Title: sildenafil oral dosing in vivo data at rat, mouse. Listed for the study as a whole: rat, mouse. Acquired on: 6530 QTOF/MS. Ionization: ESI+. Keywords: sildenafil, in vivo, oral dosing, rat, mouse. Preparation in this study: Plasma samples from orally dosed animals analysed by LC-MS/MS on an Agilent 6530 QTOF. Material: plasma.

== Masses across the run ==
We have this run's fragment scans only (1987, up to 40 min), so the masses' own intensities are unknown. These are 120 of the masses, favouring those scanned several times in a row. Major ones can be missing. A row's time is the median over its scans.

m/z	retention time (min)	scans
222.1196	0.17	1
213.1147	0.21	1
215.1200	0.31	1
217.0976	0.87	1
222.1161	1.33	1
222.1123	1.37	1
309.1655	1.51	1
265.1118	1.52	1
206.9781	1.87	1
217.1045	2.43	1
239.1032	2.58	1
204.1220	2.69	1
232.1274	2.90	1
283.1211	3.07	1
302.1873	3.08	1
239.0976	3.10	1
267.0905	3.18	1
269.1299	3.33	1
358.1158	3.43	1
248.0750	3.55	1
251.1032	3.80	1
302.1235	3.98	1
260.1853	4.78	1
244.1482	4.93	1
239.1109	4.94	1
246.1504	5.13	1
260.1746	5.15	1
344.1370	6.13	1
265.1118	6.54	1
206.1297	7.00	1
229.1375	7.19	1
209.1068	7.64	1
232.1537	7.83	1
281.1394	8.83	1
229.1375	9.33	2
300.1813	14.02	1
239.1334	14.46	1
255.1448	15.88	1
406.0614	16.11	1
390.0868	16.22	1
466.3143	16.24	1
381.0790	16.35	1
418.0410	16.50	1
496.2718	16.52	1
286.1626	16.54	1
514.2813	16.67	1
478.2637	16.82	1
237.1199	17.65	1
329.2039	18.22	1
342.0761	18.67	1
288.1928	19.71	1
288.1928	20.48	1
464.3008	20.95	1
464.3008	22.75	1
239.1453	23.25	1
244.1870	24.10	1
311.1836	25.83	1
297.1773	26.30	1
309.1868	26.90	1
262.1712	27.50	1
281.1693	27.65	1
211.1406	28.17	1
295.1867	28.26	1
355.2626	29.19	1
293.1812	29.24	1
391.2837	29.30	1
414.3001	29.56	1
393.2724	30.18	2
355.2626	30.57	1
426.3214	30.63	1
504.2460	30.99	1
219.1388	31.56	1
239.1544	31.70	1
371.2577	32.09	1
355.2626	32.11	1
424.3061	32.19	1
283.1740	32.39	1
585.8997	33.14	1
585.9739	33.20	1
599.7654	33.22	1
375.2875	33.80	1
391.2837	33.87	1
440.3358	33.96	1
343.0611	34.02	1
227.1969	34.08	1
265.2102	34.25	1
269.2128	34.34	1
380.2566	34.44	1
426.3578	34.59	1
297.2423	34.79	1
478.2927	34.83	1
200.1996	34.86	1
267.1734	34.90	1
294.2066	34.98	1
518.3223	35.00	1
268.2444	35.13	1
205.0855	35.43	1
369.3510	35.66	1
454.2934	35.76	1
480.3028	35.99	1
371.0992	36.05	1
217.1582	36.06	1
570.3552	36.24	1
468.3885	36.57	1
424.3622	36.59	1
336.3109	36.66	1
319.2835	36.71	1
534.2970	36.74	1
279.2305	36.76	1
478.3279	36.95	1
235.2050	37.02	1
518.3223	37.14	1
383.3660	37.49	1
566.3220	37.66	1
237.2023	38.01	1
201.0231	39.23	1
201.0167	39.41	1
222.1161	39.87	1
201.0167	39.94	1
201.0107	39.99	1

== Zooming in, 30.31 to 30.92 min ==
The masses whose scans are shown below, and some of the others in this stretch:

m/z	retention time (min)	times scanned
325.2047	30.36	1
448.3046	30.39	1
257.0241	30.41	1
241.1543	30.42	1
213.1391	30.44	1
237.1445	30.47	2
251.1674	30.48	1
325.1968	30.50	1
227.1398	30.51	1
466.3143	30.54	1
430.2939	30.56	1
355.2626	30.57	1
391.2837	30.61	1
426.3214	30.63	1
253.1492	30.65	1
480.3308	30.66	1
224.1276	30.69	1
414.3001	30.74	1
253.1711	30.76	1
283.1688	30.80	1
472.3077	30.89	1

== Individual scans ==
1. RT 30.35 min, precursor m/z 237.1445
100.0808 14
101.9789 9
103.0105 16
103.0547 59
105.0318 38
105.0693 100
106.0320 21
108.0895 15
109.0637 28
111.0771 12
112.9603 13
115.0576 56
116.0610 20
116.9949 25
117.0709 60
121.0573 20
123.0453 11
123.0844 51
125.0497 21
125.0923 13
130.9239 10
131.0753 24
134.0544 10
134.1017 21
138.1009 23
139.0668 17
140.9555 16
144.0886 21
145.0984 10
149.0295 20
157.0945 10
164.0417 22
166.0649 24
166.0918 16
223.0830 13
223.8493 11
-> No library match. No formula scored well.

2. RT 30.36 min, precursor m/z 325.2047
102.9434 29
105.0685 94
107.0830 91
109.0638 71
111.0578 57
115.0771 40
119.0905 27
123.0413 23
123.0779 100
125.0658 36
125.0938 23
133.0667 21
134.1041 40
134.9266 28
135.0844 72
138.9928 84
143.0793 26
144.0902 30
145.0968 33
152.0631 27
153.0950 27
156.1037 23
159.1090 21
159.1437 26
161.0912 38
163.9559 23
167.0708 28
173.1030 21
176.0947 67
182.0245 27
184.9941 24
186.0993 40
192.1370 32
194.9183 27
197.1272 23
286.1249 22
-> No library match. No formula scored well.

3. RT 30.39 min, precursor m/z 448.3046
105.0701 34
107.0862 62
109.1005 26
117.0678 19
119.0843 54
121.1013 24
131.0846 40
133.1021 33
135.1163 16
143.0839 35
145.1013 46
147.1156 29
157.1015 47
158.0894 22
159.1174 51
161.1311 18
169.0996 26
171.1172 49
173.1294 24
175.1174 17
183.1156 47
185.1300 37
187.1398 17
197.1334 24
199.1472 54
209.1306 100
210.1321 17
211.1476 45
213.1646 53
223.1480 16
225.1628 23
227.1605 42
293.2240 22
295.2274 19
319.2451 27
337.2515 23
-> Composition C26H42NO5+; not identified further. A better scan would help confirm this. Confidence 0.96.
Peak formulas, by exact mass:
337.2515 = C24H33O+
295.2274 = C18H31O3+
225.1628 = C17H21+
223.1480 = C17H19+
211.1476 = C16H19+
199.1472 = C15H19+
183.1156 = C14H15+
171.1172 = C13H15+
161.1311 = C12H17+
159.1174 = C12H15+
157.1015 = C12H13+
147.1156 = C11H15+
145.1013 = C11H13+
135.1163 = C10H15+
131.0846 = C10H11+
121.1013 = C9H13+
119.0843 = C9H11+
109.1005 = C8H13+
107.0862 = C8H11+
105.0701 = C8H9+

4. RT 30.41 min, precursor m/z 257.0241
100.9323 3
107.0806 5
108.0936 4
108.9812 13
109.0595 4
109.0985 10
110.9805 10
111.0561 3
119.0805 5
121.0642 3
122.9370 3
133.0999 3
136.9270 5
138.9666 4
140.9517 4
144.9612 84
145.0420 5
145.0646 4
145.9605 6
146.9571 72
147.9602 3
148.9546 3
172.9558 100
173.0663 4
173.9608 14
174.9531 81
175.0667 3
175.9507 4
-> Reads as inorganic or metal-containing ion. Confidence 0.80.

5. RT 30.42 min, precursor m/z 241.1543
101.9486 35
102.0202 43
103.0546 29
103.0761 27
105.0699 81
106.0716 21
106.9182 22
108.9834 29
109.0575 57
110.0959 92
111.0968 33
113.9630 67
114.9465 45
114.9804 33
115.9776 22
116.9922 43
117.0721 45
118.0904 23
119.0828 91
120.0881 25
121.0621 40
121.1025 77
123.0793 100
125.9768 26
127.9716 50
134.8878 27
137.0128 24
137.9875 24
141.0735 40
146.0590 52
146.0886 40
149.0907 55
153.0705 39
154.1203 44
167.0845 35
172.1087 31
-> Best ion formula, uncertain: C12H21N2O3+. Some main peaks are unassigned, so the spectrum may be mixed.

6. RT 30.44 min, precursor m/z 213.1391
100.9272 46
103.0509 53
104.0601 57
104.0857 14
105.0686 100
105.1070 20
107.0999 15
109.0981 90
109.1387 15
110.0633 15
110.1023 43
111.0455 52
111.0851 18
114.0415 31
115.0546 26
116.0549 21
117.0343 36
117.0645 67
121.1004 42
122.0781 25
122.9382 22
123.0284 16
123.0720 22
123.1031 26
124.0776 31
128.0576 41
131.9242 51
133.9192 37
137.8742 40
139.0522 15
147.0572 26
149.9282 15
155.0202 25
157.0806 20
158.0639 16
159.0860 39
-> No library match. No formula scored well. By mass alone: 121.1004 C9H13+, 115.0546 C9H7+.

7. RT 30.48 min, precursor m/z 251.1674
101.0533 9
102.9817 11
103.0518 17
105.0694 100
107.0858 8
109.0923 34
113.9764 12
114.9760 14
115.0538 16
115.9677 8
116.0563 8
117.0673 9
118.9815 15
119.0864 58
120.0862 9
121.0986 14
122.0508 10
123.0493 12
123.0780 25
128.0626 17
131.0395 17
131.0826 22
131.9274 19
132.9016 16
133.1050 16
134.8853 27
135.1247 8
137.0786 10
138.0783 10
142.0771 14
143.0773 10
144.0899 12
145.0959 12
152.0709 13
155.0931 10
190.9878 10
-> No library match. No formula scored well.

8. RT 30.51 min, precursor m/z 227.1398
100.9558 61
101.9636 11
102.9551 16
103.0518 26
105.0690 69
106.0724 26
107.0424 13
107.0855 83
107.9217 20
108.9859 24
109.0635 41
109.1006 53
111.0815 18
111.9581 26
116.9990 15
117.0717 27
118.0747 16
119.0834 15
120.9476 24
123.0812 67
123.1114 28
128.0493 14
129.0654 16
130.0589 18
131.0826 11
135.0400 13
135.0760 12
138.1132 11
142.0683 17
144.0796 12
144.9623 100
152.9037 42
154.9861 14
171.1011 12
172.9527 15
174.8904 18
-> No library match. No formula scored well. By mass alone: 129.0654 C5H9N2O2+, 109.1006 C8H13+, 107.0855 C8H11+, 105.0690 C8H9+.

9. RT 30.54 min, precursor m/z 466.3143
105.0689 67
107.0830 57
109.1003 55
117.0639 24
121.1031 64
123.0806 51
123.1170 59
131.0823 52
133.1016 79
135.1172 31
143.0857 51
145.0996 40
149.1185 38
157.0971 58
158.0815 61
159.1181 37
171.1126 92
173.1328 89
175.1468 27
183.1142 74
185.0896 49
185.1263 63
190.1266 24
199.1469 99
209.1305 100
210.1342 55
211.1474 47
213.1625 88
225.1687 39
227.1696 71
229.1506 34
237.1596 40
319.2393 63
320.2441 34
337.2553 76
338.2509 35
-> Composition C26H44NO6+; not identified further.

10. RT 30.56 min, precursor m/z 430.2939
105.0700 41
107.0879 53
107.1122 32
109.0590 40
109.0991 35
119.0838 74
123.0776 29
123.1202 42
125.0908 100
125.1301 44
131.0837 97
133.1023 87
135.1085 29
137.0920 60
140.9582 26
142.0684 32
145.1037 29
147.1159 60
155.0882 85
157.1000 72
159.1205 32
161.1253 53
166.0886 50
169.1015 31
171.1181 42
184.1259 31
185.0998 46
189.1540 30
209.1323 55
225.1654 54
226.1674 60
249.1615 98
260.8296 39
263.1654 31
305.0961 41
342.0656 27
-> Best ion formula, uncertain: C26H40NO4+. Some main peaks are unassigned, so the spectrum may be mixed.

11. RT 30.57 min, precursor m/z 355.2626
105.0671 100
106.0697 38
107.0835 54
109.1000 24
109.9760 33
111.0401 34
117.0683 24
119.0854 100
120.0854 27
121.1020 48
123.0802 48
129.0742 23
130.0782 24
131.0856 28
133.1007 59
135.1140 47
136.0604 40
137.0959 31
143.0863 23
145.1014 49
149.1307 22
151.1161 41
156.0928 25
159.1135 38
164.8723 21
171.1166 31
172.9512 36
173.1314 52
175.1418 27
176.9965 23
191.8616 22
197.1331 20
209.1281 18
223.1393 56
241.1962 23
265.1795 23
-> Composition C24H35O2+; not identified further. Some main peaks are unassigned, so the spectrum may be mixed.

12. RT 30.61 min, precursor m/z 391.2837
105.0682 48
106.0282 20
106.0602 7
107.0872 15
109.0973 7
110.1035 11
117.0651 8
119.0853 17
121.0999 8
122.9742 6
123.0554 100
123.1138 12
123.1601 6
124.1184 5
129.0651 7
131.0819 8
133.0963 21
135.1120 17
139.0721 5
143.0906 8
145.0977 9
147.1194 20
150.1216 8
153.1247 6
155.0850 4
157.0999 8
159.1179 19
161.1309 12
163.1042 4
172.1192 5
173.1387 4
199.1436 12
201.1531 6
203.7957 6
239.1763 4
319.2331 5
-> Composition C24H39O4+; not identified further. Some main peaks are unassigned, so the spectrum may be mixed.

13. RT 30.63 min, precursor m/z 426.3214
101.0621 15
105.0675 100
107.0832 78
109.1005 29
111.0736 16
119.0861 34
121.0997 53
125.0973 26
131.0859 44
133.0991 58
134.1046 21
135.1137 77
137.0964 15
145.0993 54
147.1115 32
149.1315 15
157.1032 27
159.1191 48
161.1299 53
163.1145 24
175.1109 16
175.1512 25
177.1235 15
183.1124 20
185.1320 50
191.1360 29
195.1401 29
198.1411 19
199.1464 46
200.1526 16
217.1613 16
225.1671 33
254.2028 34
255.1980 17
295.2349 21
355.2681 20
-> Composition C24H44NO5+; not identified further. Some main peaks are unassigned, so the spectrum may be mixed.

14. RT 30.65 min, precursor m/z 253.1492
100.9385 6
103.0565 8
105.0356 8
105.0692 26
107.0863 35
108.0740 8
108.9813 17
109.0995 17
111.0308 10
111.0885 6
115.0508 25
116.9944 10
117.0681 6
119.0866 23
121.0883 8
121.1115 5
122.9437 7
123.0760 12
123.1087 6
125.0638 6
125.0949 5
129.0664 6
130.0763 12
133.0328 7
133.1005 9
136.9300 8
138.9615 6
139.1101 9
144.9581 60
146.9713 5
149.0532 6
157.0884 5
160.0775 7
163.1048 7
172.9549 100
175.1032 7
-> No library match. No formula scored well.

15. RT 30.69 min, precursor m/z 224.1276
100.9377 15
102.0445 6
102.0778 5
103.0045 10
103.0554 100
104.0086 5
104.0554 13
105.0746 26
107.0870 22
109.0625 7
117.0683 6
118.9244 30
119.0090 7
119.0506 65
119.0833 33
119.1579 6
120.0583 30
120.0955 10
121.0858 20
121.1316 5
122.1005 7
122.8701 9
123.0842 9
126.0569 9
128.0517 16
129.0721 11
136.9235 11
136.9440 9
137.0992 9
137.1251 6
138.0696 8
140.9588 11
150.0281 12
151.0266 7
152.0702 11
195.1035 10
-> Best ion formula, uncertain: C12H18NO3+.

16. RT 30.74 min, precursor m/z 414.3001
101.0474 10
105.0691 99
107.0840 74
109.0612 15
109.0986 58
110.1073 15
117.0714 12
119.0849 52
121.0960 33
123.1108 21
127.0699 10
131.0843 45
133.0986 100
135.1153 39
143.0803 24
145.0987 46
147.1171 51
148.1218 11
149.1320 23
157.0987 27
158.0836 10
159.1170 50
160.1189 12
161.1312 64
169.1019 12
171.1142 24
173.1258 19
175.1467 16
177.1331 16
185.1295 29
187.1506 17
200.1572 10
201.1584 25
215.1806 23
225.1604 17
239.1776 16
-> Composition C26H40NO3+; not identified further. Some main peaks are unassigned, so the spectrum may be mixed.

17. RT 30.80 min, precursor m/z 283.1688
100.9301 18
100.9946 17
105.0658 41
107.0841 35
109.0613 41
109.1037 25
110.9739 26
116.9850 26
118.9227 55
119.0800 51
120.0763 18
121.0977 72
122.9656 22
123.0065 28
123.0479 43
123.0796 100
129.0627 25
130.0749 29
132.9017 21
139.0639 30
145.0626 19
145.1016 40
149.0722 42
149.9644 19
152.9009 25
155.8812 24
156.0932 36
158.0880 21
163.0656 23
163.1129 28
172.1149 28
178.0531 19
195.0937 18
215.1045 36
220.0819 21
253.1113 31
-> Best ion formula, uncertain: C19H23O2+. Some main peaks are unassigned, so the spectrum may be mixed.

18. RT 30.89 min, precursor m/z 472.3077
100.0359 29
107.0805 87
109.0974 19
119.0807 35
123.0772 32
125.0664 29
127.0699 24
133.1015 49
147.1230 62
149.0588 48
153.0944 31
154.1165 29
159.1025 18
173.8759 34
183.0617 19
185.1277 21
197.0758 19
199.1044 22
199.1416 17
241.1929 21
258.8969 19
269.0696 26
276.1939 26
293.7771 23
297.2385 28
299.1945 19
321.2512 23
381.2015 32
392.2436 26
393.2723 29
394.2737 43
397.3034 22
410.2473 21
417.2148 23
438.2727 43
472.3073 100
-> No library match. No formula scored well. By mass alone: 147.1230 C5H15N4O+, 133.1015 C10H13+, 119.0807 C4H11N2O2+, 107.0805 C3H11N2O2+.

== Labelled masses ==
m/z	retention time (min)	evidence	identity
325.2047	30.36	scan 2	no label
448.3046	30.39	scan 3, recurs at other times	probably C26H42NO5+ (perhaps background, or a peak's tail)
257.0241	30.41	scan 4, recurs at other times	probably an inorganic or metal-containing ion (perhaps background, or a peak's tail)
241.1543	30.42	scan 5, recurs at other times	tentatively C12H21N2O3+ (the spectrum may be mixed) (perhaps background, or a peak's tail)
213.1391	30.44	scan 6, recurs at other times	no label (perhaps background, or a peak's tail)
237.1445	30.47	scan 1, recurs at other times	no label (perhaps background, or a peak's tail)
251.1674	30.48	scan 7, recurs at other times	no label (perhaps background, or a peak's tail)
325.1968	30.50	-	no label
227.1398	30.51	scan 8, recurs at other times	no label (perhaps background, or a peak's tail)
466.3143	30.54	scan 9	probably C26H44NO6+
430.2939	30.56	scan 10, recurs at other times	tentatively C26H40NO4+ (the spectrum may be mixed) (perhaps background, or a peak's tail)
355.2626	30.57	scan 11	probably C24H35O2+ (the spectrum may be mixed)
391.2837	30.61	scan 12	probably C24H39O4+ (the spectrum may be mixed)
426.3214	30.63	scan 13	probably C24H44NO5+ (the spectrum may be mixed)
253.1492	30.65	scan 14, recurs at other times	no label (perhaps background, or a peak's tail)
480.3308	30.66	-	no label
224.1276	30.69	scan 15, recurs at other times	tentatively C12H18NO3+ (perhaps background, or a peak's tail)
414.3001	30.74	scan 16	probably C26H40NO3+ (the spectrum may be mixed)
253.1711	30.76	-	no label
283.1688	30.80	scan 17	tentatively C19H23O2+ (the spectrum may be mixed)
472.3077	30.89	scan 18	no label